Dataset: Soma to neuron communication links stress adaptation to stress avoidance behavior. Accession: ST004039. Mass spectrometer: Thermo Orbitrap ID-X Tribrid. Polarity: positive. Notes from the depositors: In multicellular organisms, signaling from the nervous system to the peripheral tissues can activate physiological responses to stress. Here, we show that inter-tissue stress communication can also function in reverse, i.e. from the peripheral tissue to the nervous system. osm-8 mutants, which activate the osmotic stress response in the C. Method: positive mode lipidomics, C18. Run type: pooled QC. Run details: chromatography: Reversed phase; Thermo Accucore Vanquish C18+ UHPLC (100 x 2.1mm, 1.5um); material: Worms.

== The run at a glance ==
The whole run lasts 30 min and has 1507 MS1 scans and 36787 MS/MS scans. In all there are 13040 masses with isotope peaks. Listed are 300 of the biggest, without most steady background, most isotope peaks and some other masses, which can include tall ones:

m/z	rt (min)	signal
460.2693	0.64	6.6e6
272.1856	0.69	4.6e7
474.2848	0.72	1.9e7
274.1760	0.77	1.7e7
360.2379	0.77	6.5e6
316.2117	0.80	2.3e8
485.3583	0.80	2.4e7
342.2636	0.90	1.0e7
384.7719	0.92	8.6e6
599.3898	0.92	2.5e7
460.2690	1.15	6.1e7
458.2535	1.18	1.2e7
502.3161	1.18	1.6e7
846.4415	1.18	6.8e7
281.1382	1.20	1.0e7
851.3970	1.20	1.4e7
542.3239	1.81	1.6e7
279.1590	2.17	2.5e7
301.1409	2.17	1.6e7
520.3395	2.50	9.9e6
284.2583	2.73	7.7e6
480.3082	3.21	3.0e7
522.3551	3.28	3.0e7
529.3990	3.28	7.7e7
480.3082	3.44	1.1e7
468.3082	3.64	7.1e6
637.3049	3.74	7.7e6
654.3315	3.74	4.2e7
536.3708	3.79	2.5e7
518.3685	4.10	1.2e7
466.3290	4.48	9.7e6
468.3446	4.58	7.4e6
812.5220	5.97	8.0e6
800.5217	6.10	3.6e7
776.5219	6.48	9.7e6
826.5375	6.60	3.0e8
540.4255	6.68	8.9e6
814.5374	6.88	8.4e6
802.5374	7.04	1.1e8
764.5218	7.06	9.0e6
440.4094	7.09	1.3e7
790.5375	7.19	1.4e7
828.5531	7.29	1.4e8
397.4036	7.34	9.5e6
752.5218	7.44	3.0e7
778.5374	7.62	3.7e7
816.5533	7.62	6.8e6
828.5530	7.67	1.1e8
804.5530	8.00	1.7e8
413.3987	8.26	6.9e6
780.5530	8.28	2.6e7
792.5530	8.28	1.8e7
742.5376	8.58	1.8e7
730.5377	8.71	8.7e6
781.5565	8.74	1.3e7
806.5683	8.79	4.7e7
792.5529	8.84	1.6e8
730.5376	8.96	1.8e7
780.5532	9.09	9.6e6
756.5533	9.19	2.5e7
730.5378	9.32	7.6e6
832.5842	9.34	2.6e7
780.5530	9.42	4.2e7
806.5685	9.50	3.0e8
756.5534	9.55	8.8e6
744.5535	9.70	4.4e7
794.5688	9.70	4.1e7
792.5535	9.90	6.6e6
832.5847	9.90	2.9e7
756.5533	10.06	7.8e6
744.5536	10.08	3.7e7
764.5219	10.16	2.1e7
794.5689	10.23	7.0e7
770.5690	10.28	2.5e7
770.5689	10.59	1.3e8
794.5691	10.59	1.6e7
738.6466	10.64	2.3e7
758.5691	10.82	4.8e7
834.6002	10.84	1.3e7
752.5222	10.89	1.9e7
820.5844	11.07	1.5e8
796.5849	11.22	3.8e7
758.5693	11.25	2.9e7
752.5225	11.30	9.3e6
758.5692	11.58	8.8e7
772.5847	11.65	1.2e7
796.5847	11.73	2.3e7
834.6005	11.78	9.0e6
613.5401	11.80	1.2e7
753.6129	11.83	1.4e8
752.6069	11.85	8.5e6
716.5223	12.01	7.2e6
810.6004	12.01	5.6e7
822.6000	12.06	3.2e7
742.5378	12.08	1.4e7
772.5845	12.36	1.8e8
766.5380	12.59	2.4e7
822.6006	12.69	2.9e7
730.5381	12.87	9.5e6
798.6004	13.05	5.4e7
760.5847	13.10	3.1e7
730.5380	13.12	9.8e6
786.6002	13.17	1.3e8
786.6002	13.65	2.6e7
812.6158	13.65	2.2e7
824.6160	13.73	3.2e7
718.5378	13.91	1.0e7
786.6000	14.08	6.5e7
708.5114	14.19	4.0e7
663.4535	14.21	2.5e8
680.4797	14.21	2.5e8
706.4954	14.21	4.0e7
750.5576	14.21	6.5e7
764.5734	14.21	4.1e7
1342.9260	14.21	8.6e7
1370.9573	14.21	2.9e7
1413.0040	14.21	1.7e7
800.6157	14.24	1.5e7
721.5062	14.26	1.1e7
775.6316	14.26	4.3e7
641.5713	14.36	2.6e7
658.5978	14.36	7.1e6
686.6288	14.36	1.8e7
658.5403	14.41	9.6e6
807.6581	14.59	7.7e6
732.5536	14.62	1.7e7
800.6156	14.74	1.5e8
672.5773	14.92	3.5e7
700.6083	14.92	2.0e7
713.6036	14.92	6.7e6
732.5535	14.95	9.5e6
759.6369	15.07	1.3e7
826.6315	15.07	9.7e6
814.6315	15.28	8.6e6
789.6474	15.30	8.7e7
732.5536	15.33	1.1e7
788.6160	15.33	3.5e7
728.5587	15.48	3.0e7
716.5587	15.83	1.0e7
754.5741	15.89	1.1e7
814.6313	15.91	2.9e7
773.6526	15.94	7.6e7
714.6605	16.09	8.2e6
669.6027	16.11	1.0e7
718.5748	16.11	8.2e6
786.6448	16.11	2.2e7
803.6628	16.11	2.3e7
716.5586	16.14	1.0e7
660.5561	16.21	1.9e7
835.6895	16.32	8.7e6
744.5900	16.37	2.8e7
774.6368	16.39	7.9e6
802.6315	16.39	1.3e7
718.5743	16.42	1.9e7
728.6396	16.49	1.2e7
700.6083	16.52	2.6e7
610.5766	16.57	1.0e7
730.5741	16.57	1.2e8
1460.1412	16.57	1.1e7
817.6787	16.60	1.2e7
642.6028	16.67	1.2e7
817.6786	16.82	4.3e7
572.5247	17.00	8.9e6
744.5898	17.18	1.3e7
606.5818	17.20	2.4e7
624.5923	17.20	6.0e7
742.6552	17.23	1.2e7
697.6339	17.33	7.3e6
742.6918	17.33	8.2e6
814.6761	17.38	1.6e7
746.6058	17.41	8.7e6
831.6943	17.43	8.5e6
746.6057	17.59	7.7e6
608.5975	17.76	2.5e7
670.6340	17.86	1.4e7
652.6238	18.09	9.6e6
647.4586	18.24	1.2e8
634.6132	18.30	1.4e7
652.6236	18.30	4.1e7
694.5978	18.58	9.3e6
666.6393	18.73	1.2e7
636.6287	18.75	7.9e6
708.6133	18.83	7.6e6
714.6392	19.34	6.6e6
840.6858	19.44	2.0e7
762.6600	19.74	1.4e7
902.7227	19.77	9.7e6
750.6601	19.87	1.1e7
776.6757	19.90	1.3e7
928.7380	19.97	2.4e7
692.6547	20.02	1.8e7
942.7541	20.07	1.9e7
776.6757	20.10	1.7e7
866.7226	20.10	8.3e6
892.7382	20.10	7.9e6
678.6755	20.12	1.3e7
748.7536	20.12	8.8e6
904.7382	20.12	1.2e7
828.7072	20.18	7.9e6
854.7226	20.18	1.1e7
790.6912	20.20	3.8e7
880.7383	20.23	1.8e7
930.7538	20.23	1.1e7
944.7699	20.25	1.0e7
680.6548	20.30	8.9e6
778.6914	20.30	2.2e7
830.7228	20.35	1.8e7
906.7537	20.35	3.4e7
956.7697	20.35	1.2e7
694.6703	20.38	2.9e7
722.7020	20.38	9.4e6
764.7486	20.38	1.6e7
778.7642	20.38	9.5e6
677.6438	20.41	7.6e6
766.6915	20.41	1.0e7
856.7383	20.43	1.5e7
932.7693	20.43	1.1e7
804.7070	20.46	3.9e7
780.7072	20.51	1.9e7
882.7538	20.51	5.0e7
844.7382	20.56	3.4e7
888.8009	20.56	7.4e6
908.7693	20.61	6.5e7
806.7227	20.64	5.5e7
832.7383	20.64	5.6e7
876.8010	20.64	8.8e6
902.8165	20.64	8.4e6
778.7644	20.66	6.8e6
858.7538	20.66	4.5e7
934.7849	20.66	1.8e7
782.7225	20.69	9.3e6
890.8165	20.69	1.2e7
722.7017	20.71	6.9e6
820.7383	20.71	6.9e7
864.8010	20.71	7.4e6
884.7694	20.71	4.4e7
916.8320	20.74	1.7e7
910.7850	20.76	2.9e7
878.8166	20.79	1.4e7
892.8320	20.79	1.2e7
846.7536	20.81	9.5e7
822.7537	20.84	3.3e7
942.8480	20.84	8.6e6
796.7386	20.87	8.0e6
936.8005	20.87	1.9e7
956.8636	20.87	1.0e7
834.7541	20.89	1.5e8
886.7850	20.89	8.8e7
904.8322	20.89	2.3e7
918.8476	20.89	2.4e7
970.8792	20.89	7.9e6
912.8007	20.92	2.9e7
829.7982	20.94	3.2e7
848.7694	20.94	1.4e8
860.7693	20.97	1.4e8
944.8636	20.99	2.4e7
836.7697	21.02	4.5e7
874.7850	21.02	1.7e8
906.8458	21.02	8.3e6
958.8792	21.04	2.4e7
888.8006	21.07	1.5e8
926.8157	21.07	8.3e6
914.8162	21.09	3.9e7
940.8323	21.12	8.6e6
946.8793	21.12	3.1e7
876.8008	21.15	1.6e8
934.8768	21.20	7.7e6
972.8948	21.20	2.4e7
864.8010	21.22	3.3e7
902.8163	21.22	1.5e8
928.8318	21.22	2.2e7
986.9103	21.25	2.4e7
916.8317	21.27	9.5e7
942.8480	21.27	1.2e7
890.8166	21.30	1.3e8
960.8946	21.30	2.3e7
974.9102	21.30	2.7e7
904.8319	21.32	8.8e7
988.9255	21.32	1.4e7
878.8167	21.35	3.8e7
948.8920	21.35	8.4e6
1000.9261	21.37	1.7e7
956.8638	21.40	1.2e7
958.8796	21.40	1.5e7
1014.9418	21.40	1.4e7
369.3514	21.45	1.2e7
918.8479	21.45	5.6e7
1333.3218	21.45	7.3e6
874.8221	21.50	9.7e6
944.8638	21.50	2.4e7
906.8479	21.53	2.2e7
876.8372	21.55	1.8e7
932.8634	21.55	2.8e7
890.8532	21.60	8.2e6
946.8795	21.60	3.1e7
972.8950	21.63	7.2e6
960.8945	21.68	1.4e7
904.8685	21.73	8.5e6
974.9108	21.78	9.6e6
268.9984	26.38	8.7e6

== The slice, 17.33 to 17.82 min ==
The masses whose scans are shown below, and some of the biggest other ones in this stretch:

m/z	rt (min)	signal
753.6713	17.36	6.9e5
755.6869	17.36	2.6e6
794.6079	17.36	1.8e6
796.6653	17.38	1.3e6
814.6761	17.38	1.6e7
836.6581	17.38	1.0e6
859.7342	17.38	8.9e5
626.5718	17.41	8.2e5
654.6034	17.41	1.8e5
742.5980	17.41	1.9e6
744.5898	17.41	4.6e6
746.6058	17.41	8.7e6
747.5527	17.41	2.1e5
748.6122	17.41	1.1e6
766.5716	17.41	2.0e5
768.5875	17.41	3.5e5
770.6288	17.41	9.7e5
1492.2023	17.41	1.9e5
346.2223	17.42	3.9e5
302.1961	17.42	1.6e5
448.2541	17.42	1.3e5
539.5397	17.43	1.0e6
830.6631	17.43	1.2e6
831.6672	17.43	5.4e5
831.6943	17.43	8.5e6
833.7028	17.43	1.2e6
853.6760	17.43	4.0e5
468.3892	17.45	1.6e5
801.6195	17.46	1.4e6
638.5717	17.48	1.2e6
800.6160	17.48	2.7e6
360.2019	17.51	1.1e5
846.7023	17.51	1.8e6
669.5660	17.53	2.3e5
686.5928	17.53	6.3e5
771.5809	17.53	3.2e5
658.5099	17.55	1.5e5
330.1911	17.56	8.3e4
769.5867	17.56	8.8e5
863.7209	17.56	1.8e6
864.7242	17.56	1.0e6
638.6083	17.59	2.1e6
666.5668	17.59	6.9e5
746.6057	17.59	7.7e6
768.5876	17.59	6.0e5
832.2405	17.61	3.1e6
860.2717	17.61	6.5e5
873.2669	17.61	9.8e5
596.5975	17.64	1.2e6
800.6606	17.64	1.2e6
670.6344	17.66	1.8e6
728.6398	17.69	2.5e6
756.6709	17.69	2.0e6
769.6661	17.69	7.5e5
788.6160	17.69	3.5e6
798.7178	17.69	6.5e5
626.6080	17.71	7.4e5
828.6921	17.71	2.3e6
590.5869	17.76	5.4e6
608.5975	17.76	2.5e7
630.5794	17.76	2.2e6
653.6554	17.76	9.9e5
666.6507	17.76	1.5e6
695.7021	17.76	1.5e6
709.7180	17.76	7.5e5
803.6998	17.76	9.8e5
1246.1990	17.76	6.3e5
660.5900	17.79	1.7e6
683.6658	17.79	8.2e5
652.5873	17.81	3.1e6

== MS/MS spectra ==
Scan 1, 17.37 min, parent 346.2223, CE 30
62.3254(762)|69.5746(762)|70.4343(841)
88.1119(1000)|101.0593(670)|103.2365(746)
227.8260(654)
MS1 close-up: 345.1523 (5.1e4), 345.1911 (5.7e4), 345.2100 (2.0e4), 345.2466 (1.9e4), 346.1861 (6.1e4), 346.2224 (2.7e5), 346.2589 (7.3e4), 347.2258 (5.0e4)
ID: Tentative composition C17H32NO6+. Some main peaks are unassigned, so the spectrum may be mixed.

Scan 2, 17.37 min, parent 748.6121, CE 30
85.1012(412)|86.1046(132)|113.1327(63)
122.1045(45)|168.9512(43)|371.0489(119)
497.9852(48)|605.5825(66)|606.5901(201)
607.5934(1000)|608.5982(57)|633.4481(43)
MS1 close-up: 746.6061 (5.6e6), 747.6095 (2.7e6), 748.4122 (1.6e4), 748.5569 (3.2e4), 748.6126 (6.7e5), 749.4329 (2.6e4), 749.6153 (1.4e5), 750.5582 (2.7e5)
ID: Mass differences fit C2H8NO4P to 607.5934. Tentative composition C42H85NO7P+. What was isolated is the M+2 isotope of that ion.

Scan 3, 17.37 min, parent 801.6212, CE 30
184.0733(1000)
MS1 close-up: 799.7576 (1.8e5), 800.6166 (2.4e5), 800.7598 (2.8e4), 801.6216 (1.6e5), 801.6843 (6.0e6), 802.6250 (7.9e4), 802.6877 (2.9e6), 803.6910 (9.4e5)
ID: Tentative composition C45H87NO8P+. The spectrum may be mixed.

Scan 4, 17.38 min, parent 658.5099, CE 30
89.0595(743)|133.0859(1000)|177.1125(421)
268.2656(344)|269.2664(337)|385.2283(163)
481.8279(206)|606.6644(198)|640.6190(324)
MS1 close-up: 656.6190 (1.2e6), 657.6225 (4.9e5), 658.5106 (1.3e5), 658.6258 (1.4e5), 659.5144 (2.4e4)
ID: Tentative composition C33H72NO11+. The spectrum may be mixed.
Chance of each structure for C33H68O11 [M+NH4]+:
- C13-Alcohol-10-ethoxylate, CCCCCCCCCCCCCOCCOCCOCCOCCOCCOCCOCCOCCOCCOCCO, p=16%
- something else, p=84%

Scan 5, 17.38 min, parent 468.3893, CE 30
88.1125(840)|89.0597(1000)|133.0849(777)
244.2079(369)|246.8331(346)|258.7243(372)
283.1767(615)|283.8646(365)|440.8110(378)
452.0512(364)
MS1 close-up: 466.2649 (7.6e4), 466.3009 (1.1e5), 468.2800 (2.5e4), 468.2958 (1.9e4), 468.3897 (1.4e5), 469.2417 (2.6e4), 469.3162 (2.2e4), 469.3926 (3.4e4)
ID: Tentative composition C24H54NO7+.

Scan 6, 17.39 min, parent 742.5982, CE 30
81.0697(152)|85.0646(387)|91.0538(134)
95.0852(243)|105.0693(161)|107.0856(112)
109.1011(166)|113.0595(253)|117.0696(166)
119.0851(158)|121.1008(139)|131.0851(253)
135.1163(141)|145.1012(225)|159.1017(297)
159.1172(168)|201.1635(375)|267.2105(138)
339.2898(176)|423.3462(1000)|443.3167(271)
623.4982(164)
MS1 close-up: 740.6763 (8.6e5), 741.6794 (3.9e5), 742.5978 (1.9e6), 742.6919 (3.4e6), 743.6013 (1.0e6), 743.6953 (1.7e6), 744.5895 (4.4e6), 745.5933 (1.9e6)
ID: Tentative composition C46H80NO6+. The spectrum may be mixed.

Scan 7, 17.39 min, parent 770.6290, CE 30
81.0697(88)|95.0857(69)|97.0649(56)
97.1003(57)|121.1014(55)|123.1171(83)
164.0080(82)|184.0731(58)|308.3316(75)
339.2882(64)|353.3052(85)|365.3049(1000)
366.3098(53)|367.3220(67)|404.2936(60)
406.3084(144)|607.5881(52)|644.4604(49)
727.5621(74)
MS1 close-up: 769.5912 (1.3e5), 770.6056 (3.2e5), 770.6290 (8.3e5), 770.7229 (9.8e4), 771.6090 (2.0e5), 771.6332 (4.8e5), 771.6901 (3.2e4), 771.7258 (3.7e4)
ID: Fragments with one fitting formula: 121.1014 C9H13+, 97.0649 C6H9O+, 95.0857 C7H11+, 81.0697 C6H9+. No confident formula. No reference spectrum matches.

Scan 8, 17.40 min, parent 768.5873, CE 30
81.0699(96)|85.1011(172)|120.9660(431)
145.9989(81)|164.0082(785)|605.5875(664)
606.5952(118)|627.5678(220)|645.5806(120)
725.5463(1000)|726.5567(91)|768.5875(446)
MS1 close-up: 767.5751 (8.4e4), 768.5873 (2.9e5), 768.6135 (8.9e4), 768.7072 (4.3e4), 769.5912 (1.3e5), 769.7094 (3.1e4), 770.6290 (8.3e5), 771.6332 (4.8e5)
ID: Mass differences fit C2H8NO4P to 627.5678. Likely formula C42H84NO7P ([M+Na]+, ion C42H84NNaO7P+). Likely class: Glycerophospholipids.

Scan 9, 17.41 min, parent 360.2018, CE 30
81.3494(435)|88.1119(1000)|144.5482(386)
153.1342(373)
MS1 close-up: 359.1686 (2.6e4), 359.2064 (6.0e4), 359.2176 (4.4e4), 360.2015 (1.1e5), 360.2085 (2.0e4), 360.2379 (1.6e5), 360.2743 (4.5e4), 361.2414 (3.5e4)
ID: Tentative composition C17H30NO7+. Another ion of the same compound would help confirm this. Some main peaks are unassigned, so the spectrum may be mixed. The spectrum may be mixed.

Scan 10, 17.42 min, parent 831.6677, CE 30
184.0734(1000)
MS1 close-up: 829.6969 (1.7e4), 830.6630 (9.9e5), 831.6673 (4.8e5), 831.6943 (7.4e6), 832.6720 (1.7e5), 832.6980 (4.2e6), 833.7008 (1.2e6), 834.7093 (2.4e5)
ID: [M+H]+ of PC 39:1, C47H92NO8P. What was isolated is the M+1 isotope of that ion. The spectrum may be mixed.

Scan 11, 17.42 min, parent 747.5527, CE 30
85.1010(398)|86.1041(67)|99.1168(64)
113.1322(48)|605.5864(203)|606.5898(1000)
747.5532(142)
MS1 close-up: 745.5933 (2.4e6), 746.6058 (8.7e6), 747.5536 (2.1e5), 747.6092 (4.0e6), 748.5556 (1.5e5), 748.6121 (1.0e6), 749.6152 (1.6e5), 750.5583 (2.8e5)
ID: Tentative composition C46H76NaO6+. Another ion of the same compound would help confirm this. Some main peaks are unassigned, so the spectrum may be mixed. The spectrum may be mixed.

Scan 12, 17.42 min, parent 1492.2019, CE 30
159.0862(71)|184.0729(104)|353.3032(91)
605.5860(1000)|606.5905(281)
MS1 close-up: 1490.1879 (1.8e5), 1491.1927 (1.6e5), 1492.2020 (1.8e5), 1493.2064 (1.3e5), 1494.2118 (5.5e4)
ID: Tentative composition C84H169N2O14P2+. Another ion of the same compound would help confirm this. Some main peaks are unassigned, so the spectrum may be mixed.

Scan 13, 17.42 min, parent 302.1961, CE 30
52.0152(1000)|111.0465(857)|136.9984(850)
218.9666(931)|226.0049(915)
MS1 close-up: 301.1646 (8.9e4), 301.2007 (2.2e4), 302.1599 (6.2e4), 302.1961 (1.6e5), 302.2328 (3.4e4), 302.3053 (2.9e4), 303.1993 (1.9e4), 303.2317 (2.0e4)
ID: Tentative composition C15H28NO5+. A better scan would help confirm this. Some main peaks are unassigned, so the spectrum may be mixed.

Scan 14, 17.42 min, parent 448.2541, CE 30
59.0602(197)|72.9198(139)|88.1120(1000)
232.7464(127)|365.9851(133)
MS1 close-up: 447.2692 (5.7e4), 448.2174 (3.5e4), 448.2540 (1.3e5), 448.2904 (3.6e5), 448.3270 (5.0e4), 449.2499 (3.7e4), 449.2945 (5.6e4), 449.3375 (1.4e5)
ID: Fragments with one fitting formula: 88.1120 C5H14N+, 59.0602 C2H7N2+. No confident formula. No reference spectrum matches. The spectrum may be mixed.

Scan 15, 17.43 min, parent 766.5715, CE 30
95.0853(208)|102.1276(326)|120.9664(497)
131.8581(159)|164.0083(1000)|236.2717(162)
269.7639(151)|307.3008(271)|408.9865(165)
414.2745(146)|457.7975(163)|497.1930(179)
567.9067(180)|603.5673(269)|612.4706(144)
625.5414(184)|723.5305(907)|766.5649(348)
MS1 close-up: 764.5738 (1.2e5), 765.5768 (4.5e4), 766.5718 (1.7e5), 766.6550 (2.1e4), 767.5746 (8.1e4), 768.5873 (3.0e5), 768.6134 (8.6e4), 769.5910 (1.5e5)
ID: Likely formula C42H82NO7P ([M+Na]+, ion C42H82NNaO7P+).

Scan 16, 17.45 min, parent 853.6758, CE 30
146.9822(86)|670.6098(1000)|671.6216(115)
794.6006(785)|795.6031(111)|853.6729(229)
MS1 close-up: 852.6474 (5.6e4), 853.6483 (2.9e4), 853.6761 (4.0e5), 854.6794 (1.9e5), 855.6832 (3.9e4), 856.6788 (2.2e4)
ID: [M+Na]+ of SM 42:1;O3, C47H95N2O7P.

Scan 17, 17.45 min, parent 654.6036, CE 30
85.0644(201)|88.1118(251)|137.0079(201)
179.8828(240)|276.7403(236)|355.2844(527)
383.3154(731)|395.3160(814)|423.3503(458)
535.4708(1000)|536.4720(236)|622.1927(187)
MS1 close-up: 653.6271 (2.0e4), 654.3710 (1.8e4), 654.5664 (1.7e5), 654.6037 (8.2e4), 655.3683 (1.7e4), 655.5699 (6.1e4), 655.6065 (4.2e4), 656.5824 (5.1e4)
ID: Fragments with one fitting formula: 88.1118 C5H14N+, 85.0644 C5H9O+. No confident formula. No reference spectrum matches. The spectrum may be mixed.

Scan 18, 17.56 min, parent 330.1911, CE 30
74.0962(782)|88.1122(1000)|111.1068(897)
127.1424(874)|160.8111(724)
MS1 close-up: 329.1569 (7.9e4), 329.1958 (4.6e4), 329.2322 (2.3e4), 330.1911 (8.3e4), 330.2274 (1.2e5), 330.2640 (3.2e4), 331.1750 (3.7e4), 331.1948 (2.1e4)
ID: Composition C16H28NO6+; not identified further. A better scan would help confirm this. Some main peaks are unassigned, so the spectrum may be mixed. The spectrum may be mixed.

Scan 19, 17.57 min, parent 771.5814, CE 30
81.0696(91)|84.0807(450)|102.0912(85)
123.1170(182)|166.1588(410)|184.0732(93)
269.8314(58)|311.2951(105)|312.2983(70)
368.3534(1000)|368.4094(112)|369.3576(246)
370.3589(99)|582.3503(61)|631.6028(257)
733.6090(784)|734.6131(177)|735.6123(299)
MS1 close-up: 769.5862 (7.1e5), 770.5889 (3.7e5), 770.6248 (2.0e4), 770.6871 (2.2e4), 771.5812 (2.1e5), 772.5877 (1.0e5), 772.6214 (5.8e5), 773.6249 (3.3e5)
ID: Fragments with one fitting formula: 166.1588 C11H20N+, 123.1170 C9H15+, 102.0912 C5H12NO+, 84.0807 C5H10N+, 81.0696 C6H9+. No confident formula. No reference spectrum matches.

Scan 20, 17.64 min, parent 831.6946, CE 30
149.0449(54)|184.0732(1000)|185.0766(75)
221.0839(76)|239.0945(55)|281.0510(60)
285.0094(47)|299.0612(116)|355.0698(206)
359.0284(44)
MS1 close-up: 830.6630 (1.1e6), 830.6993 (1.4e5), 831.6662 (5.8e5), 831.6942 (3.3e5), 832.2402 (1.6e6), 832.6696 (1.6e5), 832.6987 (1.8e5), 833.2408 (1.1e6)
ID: Elutes with scan 16, and the two masses fit one molecule, C47H95N2O7P, as [M+Na]+ there and [M+H]+ here. From this scan alone: Likely siloxane background ion. The spectrum may be mixed.

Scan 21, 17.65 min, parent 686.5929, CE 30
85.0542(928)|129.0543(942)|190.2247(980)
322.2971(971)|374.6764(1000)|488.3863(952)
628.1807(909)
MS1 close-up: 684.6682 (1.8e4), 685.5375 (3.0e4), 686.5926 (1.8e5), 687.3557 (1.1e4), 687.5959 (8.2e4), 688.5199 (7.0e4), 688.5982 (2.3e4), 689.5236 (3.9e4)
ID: Tentative composition C40H80NO7+. A better scan would help confirm this. Some main peaks are unassigned, so the spectrum may be mixed.

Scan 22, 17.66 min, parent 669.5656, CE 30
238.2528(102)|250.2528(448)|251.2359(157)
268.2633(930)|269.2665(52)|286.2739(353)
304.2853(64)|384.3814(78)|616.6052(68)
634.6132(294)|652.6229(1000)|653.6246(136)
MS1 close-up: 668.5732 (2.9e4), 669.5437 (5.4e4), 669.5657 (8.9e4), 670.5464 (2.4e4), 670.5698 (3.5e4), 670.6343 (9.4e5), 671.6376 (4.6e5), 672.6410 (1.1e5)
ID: Tentative composition C40H77O7+. Another ion of the same compound would help confirm this. Some main peaks are unassigned, so the spectrum may be mixed.

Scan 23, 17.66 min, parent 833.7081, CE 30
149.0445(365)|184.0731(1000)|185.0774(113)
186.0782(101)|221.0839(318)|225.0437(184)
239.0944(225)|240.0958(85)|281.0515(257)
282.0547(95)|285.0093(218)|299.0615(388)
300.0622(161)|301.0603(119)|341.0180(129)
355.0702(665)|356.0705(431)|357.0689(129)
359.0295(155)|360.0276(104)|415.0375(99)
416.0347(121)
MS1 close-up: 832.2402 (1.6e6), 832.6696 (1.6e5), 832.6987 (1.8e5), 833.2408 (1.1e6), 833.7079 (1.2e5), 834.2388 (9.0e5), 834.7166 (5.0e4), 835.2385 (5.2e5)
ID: Fragments with one fitting formula: 149.0445 C5H9O5+. No confident formula. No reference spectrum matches. The spectrum may be mixed.

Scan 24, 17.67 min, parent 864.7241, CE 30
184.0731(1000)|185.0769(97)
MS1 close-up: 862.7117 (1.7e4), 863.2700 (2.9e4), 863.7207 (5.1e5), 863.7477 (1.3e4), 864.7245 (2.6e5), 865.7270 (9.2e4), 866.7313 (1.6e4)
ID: Composition C48H100N2O8P+; not identified further. What was isolated is the M+1 isotope of that ion.

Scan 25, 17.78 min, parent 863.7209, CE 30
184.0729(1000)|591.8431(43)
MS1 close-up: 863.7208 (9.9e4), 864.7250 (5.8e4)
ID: Likely formula C48H96NO8P ([M+NH4]+, ion C48H100N2O8P+).

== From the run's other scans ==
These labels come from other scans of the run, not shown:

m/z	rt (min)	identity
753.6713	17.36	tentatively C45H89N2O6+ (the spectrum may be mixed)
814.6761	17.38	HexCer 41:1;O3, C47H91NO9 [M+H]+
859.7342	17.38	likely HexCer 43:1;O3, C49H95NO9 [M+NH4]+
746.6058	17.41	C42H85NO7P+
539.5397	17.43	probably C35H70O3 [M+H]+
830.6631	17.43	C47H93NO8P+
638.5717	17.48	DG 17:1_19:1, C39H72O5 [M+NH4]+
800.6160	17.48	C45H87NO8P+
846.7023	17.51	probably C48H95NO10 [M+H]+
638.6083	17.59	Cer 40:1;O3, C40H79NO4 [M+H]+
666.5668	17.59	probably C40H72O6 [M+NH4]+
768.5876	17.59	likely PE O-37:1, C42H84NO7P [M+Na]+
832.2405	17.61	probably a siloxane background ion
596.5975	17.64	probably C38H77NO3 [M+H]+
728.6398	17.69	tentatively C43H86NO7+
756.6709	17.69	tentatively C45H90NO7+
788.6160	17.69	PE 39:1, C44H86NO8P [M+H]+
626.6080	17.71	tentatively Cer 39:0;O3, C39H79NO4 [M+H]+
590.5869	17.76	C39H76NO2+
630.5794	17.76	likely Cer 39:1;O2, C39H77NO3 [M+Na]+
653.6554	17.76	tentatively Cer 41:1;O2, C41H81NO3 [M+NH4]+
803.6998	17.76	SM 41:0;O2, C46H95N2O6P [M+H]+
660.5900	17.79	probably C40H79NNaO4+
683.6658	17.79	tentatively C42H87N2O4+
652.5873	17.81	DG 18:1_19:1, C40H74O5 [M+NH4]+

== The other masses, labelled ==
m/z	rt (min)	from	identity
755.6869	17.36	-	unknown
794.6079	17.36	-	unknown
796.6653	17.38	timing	probably [M+H-H2O]+ of the molecule that gives 814.6761 (HexCer 41:1;O3)
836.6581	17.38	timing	probably [M+Na]+ of the molecule that gives 814.6761 (HexCer 41:1;O3)
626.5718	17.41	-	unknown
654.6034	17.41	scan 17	unknown
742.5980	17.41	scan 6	tentatively C46H80NO6+ (the spectrum may be mixed)
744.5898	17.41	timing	probably [M+H]+ of the molecule that gives 766.5716 (C42H82NO7P)
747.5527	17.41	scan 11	tentatively C46H76NaO6+ (the spectrum may be mixed)
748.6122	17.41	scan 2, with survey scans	probably an isotope peak of 746.6058
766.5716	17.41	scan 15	probably C42H82NO7P [M+Na]+
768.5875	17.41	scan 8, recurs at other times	probably C42H84NO7P [M+Na]+ (perhaps background, or a peak's tail)
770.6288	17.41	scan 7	unknown
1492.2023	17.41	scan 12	tentatively C84H169N2O14P2+ (the spectrum may be mixed)
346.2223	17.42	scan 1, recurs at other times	tentatively C17H32NO6+ (the spectrum may be mixed) (perhaps background, or a peak's tail)
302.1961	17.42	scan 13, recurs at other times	tentatively C15H28NO5+ (the spectrum may be mixed) (perhaps background, or a peak's tail)
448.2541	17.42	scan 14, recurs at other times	unknown (perhaps background, or a peak's tail)
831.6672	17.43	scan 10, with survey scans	probably an isotope peak of 830.6631
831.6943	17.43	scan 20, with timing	probably [M+H]+ of the molecule that gives 853.6760 (SM 42:1;O3)
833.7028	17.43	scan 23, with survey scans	probably an isotope peak of 831.6943
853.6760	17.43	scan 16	SM 42:1;O3, C47H95N2O7P [M+Na]+
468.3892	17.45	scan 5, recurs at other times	tentatively C24H54NO7+ (perhaps background, or a peak's tail)
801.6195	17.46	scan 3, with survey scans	probably an isotope peak of 800.6160
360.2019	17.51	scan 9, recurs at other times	tentatively C17H30NO7+ (the spectrum may be mixed) (perhaps background, or a peak's tail)
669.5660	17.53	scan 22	tentatively C40H77O7+ (the spectrum may be mixed)
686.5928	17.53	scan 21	tentatively C40H80NO7+ (the spectrum may be mixed)
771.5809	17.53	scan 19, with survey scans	probably an isotope peak of 769.5867
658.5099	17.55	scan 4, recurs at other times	tentatively C33H72NO11+ (the spectrum may be mixed) (perhaps background, or a peak's tail)
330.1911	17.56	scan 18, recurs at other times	probably C16H28NO6+ (the spectrum may be mixed) (perhaps background, or a peak's tail)
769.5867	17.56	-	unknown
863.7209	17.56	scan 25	probably C48H96NO8P [M+NH4]+
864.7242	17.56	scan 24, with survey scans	probably an isotope peak of 863.7209
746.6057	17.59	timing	probably [M+H]+ of the molecule that gives 768.5876 (likely PE O-37:1)
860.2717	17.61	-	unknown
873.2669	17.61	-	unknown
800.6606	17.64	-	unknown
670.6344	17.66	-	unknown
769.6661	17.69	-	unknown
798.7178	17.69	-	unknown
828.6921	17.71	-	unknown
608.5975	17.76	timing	probably [M+H]+ of the molecule that gives 630.5794 (likely Cer 39:1;O2)
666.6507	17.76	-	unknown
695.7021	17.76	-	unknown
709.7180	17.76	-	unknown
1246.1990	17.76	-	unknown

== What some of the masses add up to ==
- At 17.38 min, 3 masses probably come from one molecule, HexCer 41:1;O3 (C47H91NO9): 814.6761 [M+H]+, 836.6581 [M+Na]+ and 796.6653 [M+H-H2O]+.
- At 17.41 min, 2 masses probably come from one molecule, C42H82NO7P: 766.5716 [M+Na]+ and 744.5898 [M+H]+.
- At 17.43 min, 2 masses probably come from one molecule, SM 42:1;O3 (C47H95N2O7P): 853.6760 [M+Na]+ and 831.6943 [M+H]+.
- At 17.59 min, 2 masses probably come from one molecule, likely PE O-37:1 (C42H84NO7P): 768.5876 [M+Na]+ and 746.6057 [M+H]+.
- At 17.76 min, 2 masses probably come from one molecule, likely Cer 39:1;O2 (C39H77NO3): 630.5794 [M+Na]+ and 608.5975 [M+H]+.